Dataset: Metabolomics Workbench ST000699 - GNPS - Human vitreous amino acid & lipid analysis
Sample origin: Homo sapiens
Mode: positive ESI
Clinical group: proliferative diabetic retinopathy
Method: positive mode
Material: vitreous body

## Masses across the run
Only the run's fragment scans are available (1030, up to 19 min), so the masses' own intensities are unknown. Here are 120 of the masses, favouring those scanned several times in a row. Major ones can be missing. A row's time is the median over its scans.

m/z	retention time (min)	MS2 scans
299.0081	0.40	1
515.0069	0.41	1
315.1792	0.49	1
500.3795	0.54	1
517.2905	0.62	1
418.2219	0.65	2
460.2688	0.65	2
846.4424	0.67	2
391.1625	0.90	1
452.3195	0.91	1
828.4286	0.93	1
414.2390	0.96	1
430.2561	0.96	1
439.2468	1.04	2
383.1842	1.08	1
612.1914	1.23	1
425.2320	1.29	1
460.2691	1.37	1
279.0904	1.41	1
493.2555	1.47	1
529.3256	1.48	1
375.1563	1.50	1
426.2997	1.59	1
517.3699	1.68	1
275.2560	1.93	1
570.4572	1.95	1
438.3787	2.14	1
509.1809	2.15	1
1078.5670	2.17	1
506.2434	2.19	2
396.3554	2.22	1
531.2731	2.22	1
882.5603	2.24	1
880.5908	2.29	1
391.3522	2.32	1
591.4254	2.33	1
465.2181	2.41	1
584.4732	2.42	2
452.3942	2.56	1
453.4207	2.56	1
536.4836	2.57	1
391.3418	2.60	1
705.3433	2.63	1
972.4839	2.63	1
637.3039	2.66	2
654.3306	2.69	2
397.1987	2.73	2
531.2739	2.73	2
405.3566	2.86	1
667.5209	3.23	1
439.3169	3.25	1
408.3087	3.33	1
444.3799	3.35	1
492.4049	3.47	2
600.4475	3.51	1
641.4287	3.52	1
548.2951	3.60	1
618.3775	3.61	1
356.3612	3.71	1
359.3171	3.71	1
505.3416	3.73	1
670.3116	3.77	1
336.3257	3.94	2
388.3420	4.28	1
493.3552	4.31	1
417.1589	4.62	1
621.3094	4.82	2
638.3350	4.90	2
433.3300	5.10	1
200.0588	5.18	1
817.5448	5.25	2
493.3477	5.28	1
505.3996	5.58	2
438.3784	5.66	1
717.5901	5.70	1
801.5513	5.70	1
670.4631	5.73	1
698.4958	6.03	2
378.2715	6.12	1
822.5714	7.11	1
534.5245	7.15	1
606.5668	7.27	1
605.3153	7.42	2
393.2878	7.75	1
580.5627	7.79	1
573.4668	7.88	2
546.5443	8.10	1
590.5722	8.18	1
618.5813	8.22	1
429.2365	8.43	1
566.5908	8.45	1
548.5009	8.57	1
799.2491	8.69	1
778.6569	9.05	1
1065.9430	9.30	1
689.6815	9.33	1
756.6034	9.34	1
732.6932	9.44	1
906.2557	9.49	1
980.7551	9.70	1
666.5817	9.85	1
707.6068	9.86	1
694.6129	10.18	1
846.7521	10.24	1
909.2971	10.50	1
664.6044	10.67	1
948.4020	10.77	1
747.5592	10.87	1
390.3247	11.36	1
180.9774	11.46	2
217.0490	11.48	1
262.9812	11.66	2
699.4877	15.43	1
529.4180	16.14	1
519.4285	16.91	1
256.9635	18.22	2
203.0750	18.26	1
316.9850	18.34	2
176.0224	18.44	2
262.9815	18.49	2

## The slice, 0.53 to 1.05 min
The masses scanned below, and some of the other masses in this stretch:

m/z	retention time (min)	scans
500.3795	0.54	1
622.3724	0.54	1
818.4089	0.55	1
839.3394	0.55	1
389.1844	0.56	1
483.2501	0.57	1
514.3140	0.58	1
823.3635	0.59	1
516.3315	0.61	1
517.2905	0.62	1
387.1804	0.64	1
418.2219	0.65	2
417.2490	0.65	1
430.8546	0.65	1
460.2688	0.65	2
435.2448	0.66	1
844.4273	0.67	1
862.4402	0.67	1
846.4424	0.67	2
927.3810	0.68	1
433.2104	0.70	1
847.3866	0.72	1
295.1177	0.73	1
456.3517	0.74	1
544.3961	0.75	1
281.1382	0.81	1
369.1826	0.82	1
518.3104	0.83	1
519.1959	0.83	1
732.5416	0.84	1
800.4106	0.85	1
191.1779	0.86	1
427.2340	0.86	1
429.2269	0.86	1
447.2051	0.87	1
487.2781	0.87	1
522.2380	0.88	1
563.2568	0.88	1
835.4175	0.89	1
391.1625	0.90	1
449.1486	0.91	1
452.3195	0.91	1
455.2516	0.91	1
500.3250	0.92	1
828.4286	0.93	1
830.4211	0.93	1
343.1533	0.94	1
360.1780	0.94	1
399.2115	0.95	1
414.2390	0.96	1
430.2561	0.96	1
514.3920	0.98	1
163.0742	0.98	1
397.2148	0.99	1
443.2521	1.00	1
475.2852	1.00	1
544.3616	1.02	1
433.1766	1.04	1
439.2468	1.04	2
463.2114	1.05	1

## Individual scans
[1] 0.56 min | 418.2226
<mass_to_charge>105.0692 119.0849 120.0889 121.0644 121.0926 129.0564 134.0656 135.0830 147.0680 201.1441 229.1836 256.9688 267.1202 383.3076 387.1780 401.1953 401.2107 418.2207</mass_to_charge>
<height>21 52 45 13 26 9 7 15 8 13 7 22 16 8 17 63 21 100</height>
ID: Ion formula probably C23H32NO6+. The call may need more than this one scan.
Ranked candidates for C23H28O6 [M+NH4]+:
Cc1ccc(C2OCC3OC(c4ccc(C)c(C)c4)OC(C(O)CO)C3O2)cc1 (5%)
CCc1ccc(C2OC3COC(c4ccc(C)cc4)OC3C(C(O)CO)O2)cc1 (4%)
Cc1ccc(C2OC3COC(c4ccc(C)c(C)c4)OC3C(C(O)CO)O2)cc1 (3%)
not listed (88%)
Peaks:
m/z 105.0692 C8H9+
m/z 119.0849 C9H11+
m/z 121.0644 C8H9O+
m/z 229.1836 C16H23N+•
m/z 387.1780 C22H27O6+ (loss of CH5N)
m/z 401.1953 C23H29O6+ (loss of NH3)
m/z 418.2207 C23H32NO6+ (precursor)

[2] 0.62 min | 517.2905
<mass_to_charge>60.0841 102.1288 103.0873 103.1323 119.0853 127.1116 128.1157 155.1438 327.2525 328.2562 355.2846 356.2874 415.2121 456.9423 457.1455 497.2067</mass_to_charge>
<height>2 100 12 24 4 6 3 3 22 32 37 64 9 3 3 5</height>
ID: Fragments with one fitting formula: 103.0873 C4H11N2O+, 102.1288 C6H16N+. No formula scored well. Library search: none.

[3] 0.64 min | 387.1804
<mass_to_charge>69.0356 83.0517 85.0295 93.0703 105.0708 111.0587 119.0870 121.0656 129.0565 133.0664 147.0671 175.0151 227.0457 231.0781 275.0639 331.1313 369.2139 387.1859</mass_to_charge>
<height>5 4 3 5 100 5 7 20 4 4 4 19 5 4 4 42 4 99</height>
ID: Fragments with one fitting formula: 121.0656 C8H9O+, 105.0708 C8H9+. No formula scored well. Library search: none.

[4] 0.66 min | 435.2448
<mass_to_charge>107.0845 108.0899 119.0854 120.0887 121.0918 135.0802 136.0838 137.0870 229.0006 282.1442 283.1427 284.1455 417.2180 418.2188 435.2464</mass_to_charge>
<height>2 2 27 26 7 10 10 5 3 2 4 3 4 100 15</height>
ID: Losses from the precursor: NH3 to 418.2188. Formula candidates: C18H35N4O8+ 0.54; C21H36N2NaO6+ 0.16. Assuming C18H35N4O8+: peaks explained: 418.2188 C18H32N3O8+, 135.0802 C9H11O+, 119.0854 C9H11+. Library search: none.

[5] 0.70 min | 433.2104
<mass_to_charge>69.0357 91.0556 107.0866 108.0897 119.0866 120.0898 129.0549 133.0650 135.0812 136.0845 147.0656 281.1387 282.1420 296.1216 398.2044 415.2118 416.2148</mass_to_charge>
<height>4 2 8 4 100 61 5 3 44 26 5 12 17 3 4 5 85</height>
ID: Fragments with one fitting formula: 135.0812 C9H11O+, 119.0866 C9H11+, 107.0866 C8H11+. No formula scored well. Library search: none.

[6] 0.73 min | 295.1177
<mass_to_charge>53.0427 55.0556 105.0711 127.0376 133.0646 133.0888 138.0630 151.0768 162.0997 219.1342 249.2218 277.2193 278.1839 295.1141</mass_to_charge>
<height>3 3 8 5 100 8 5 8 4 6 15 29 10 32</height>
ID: The ion is C15H19O6+. This scan alone may not settle the call.
Peaks:
m/z 105.0711 C8H9+
m/z 133.0646 C9H9O+

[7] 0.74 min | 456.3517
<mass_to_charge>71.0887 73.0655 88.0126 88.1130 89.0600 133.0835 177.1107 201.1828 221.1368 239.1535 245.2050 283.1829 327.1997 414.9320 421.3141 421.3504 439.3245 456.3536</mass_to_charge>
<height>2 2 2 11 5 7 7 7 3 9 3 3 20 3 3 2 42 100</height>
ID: Losses from the precursor: NH3 to 439.3245. Fragments with one fitting formula: 89.0600 C4H9O2+, 88.1130 C5H14N+, 73.0655 C4H9O+. No formula scored well. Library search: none.

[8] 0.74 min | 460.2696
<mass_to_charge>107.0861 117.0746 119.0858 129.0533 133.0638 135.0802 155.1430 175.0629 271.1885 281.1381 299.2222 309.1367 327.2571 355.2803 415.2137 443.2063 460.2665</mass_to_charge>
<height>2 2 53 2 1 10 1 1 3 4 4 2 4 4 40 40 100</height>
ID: Ion formula probably C26H38NO6+.
Peaks:
m/z 119.0858 C9H11+
m/z 135.0802 C9H11O+
m/z 281.1381 C15H21O5+
m/z 299.2222 C17H31O4+
m/z 415.2137 C24H31O6+ (loss of C2H7N)
m/z 460.2665 C26H38NO6+ (precursor)

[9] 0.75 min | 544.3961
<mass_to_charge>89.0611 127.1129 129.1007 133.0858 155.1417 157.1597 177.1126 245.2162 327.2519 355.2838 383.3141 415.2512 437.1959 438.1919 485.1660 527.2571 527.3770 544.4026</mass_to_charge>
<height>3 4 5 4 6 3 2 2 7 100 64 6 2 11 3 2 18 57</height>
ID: Formula candidates: C33H54NO5+ 0.17. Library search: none.

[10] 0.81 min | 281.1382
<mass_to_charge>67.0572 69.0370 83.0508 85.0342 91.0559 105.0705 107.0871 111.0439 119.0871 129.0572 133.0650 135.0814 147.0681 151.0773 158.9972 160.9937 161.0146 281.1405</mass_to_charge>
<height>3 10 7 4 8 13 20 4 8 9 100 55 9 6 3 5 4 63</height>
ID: Losses from the precursor: C6H10O4 to 135.0814. Fragments with one fitting formula: 135.0814 C9H11O+, 105.0705 C8H9+. No formula scored well. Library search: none.

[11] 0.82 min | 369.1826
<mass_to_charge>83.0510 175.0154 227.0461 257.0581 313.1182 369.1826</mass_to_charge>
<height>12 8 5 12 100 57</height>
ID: Ion formula probably C21H25N2O4+.
Peaks:
m/z 227.0461 C12H7N2O3+
m/z 313.1182 C17H17N2O4+ (loss of C4H8)
m/z 369.1826 C21H25N2O4+ (precursor)

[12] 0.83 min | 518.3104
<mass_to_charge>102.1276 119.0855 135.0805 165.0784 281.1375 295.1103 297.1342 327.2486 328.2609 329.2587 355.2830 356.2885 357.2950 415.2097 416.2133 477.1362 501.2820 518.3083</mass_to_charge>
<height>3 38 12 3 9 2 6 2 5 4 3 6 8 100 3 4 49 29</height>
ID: Losses from the precursor: NH3 to 501.2820. Fragments with one fitting formula: 119.0855 C9H11+. No formula scored well. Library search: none.

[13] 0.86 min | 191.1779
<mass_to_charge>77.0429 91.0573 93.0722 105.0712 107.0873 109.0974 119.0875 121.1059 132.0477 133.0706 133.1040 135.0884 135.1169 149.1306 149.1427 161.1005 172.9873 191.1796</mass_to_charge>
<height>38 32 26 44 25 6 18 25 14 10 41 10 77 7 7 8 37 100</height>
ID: The ion is C14H23+. This scan alone may not settle the call. Much of the strong signal is not assigned to this ion.

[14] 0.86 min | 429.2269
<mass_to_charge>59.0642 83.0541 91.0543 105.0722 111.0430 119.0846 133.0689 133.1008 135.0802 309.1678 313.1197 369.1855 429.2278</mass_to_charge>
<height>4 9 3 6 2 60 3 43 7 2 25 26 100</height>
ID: C25H33O6+; most likely C25H32O6 as [M+H]+. No structure assigned.
Ranked candidates for C25H32O6 [M+H]+:
Cc1ccc(C2OC3COC(c4ccc(C(C)C)cc4)OC3C(C(O)CO)O2)cc1C (12%)
Cc1ccc(C2OCC3OC(c4ccc(C(C)C)cc4)OC(C(O)CO)C3O2)cc1C (6%)
not listed (82%)
Peaks:
m/z 91.0543 C7H7+
m/z 119.0846 C9H11+
m/z 133.1008 C10H13+
m/z 135.0802 C9H11O+
m/z 429.2278 C25H33O6+ (precursor)

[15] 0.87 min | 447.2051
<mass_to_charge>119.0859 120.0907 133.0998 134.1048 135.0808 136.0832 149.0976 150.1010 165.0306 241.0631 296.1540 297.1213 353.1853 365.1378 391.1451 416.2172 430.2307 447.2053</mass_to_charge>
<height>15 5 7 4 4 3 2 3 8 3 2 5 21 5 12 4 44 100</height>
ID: Losses from the precursor: C4H8 to 391.1451. Fragments with one fitting formula: 119.0859 C9H11+. No formula scored well. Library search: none.

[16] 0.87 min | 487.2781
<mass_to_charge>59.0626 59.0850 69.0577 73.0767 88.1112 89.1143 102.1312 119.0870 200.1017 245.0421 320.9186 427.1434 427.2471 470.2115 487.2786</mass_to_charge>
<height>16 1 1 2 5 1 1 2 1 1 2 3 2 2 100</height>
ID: Fragments with one fitting formula: 88.1112 C5H14N+, 73.0767 C3H9N2+. No formula scored well. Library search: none.

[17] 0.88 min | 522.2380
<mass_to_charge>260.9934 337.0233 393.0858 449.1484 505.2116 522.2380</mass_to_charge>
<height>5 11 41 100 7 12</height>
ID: Formula candidates: C23H40NO10S+ 0.27. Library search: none.

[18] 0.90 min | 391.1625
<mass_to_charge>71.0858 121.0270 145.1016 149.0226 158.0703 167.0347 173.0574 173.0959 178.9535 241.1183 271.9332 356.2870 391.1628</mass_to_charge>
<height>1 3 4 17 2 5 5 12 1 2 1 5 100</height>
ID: C21H24N2NaO4+; most likely C21H24N2O4 as [M+Na]+. No structure assigned.
Ranked candidates for C21H24N2O4 [M+Na]+:
Carmoterol, COc1ccc(CC(C)NCC(O)c2ccc(O)c3[nH]c(=O)ccc23)cc1 (26%)
not listed (74%)
Peaks:
m/z 71.0858 C5H11+
m/z 121.0270 C5H6NaO2+
m/z 145.1016 C11H13+
m/z 149.0226 C8H5O3+
m/z 158.0703 C9H11NaO+•
m/z 167.0347 C8H7O4+
m/z 173.0574 C9H10NaO2+
m/z 173.0959 C12H13O+
m/z 391.1628 C21H24N2NaO4+ (precursor)

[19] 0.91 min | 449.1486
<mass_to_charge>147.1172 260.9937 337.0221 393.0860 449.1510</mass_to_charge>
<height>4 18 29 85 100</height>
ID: Ion formula probably C19H31O8P2+. This scan alone may not settle the call.
Ranked candidates for C19H30O8P2 [M+H]+:
CC(C)(C)c1ccc(OP2(=O)OCC3(COP(=O)(O)OC3)CO2)c(C(C)(C)C)c1 (32%)
not listed (68%)
Peaks:
m/z 147.1172 C11H15+
m/z 260.9937 C5H11O8P2+
m/z 337.0221 C11H15O8P2+
m/z 393.0860 C15H23O8P2+ (loss of C4H8)
m/z 449.1510 C19H31O8P2+ (precursor)

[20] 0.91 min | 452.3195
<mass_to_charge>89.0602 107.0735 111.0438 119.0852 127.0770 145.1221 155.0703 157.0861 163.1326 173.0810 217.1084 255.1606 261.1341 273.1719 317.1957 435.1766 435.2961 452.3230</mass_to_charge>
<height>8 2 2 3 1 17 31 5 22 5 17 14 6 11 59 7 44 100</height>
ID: The ion is C22H46NO8+.
Peaks:
m/z 89.0602 C4H9O2+
m/z 119.0852 C9H11+
m/z 145.1221 C8H17O2+
m/z 155.0703 C8H11O3+
m/z 157.0861 C8H13O3+
m/z 163.1326 C8H19O3+
m/z 173.0810 C8H13O4+
m/z 217.1084 C10H17O5+
m/z 435.2961 C22H43O8+ (loss of NH3)
m/z 452.3230 C22H46NO8+ (precursor)

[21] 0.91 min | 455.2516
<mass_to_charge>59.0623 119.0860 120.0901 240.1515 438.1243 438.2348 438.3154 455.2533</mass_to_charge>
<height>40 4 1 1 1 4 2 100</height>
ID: Ion formula probably C26H35N2O5+. This ion alone may not settle the call.

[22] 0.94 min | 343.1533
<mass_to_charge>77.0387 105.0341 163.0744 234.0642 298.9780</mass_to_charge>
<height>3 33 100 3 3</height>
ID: [M+H]+ of C20H22O5; best candidate, uncertain: Di(propylene glycol) dibenzoate, CC(COCC(C)OC(=O)c1ccccc1)OC(=O)c1ccccc1. Likely class: Benzene and substituted derivatives.
Ranked candidates for C20H22O5 [M+H]+:
Di(propylene glycol) dibenzoate, CC(COCC(C)OC(=O)c1ccccc1)OC(=O)c1ccccc1 (68%)
2-(2-benzoyloxypropoxy)propyl benzoate, CC(COC(=O)c1ccccc1)OCC(C)OC(=O)c1ccccc1 (9%)
3-(3-benzoyloxypropoxy)propyl benzoate, O=C(OCCCOCCCOC(=O)c1ccccc1)c1ccccc1 (8%)
2-(1-benzoyloxypropan-2-yloxy)propyl benzoate, CC(COC(=O)c1ccccc1)OC(C)COC(=O)c1ccccc1 (8%)
not listed (7%)
Peaks:
m/z 105.0341 C7H5O+
m/z 163.0744 C10H11O2+

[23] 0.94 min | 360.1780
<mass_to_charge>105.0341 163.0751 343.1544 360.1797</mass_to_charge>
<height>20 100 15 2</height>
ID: Elutes with scan 22, and the two masses fit one molecule, C20H22O5, as [M+H]+ there and [M+NH4]+ here. Tentatively Di(propylene glycol) dibenzoate, CC(COCC(C)OC(=O)c1ccccc1)OC(=O)c1ccccc1 or a related isomer (C20H22O5, [M+NH4]+).
Ranked candidates for C20H22O5 [M+NH4]+:
Di(propylene glycol) dibenzoate, CC(COCC(C)OC(=O)c1ccccc1)OC(=O)c1ccccc1 (40%)
3-(3-benzoyloxypropoxy)propyl benzoate, O=C(OCCCOCCCOC(=O)c1ccccc1)c1ccccc1 (8%)
2-(2-benzoyloxypropoxy)propyl benzoate, CC(COC(=O)c1ccccc1)OCC(C)OC(=O)c1ccccc1 (4%)
2-(1-benzoyloxypropan-2-yloxy)propyl benzoate, CC(COC(=O)c1ccccc1)OC(C)COC(=O)c1ccccc1 (3%)
not listed (45%)
Peaks:
m/z 105.0341 C7H5O+
m/z 163.0751 C10H11O2+
m/z 343.1544 C20H23O5+ (loss of NH3)
m/z 360.1797 C20H26NO5+ (precursor)

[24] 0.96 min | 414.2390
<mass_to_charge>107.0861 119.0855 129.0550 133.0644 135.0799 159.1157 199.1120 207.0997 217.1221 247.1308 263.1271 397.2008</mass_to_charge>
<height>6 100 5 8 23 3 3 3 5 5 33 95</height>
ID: Fragments with one fitting formula: 119.0855 C9H11+, 107.0861 C8H11+. Formula candidates: C23H32N3O4+ 0.33. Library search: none.

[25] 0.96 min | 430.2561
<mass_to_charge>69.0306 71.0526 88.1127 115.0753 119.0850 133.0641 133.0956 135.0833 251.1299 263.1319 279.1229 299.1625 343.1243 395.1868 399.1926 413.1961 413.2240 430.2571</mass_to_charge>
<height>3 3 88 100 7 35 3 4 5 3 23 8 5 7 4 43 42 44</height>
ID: Fragments with one fitting formula: 119.0850 C9H11+, 88.1127 C5H14N+. No formula scored well. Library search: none.

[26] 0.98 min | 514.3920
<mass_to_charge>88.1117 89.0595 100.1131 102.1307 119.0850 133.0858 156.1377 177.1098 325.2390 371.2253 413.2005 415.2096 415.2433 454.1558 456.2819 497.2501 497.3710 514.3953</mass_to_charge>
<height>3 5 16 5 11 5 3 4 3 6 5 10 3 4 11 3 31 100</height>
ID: Ion formula probably C25H56NO9+.
Peaks:
m/z 89.0595 C4H9O2+
m/z 119.0850 C9H11+
m/z 133.0858 C6H13O3+
m/z 156.1377 C9H18NO+
m/z 371.2253 C16H35O9+
m/z 497.3710 C25H53O9+ (loss of NH3)
m/z 514.3953 C25H56NO9+ (precursor)

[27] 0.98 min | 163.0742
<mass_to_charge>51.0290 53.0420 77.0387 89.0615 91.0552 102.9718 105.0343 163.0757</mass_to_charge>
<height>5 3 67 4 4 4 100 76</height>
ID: The ion is C10H11O2+.
Ranked candidates:
Allyl benzoate, C=CCOC(=O)c1ccccc1 as [M+H]+ (32%)
Benzoylacetone, CC(=O)CC(=O)c1ccccc1 as [M+H]+ (7%)
cyclopropyl benzoate, O=C(OC1CC1)c1ccccc1 as [M+H]+ (4%)
3-hydroxypropyl benzoate, O=C(OCCCO)c1ccccc1 as [M+H-H2O]+ (3%)
2-hydroxypropyl benzoate, CC(O)COC(=O)c1ccccc1 as [M+H-H2O]+ (3%)
not listed (51%)
Peaks:
m/z 77.0387 C6H5+ (loss of C4H6O2)
m/z 91.0552 C7H7+ (loss of C3H4O2)
m/z 105.0343 C7H5O+ (loss of C3H6O)
m/z 163.0757 C10H11O2+ (precursor)

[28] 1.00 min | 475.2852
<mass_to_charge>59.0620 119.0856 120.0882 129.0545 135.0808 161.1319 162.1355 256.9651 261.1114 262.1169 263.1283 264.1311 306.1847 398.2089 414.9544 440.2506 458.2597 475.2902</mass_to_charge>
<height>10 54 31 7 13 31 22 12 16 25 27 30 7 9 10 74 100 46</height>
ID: Losses from the precursor: NH3 to 458.2597, H2O + NH3 to 440.2506. Fragments with one fitting formula: 119.0856 C9H11+. No formula scored well. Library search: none.

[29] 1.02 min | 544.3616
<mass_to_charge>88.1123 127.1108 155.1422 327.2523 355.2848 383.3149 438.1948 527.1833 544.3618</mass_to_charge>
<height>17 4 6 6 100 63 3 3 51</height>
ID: Fragments with one fitting formula: 88.1123 C5H14N+. Formula candidates: C32H50NO6+ 0.35. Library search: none.

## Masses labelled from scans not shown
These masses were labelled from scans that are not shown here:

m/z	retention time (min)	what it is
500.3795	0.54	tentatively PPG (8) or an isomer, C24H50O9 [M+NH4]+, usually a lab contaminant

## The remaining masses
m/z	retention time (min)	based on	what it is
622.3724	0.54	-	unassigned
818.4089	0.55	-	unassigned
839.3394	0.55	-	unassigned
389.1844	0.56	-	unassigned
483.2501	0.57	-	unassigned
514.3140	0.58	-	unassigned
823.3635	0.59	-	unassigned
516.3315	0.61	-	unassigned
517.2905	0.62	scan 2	unassigned
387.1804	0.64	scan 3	unassigned
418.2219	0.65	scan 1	tentatively C23H32NO6+
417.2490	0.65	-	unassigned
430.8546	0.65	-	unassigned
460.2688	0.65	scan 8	tentatively C26H38NO6+
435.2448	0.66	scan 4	unassigned
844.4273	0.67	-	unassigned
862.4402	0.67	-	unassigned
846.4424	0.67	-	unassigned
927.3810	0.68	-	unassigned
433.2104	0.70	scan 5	unassigned
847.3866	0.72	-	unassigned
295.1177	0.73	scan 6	probably C15H19O6+
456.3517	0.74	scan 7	unassigned
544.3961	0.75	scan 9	unassigned
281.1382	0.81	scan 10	unassigned
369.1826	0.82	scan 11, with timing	probably [M+H]+ of the molecule that gives 391.1625 (C21H24N2O4)
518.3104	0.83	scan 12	unassigned
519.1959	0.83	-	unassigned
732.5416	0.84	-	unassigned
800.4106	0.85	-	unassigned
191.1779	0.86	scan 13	probably C14H23+ (the spectrum may be mixed)
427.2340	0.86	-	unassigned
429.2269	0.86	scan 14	probably C25H32O6 [M+H]+
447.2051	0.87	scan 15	unassigned
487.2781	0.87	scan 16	unassigned
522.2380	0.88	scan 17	unassigned
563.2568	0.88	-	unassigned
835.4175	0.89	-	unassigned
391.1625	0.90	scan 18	probably C21H24N2O4 [M+Na]+
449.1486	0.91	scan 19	tentatively C19H31O8P2+
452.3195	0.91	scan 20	C22H46NO8+
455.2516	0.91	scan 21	tentatively C26H35N2O5+
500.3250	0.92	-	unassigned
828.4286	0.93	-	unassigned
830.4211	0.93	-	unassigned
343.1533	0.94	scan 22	tentatively Di(propylene glycol) dibenzoate, C20H22O5 [M+H]+, usually a lab contaminant
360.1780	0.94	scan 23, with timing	probably [M+NH4]+ of the molecule that gives 343.1533 (tentatively Di(propylene glycol) dibenzoate), usually a lab contaminant
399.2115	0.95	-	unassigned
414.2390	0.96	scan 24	unassigned
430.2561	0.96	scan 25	unassigned
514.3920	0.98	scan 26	tentatively C25H56NO9+
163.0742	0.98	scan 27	C10H11O2+
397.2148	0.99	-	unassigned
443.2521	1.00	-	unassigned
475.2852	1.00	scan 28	unassigned
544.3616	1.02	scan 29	unassigned
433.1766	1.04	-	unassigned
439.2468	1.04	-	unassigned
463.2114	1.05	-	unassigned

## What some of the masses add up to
- At 0.90 min, 2 masses probably come from one molecule, C21H24N2O4: 391.1625 [M+Na]+ and 369.1826 [M+H]+.
- At 0.94 min, 2 masses probably come from one molecule, tentatively Di(propylene glycol) dibenzoate (C20H22O5), usually a lab contaminant: 343.1533 [M+H]+ and 360.1780 [M+NH4]+.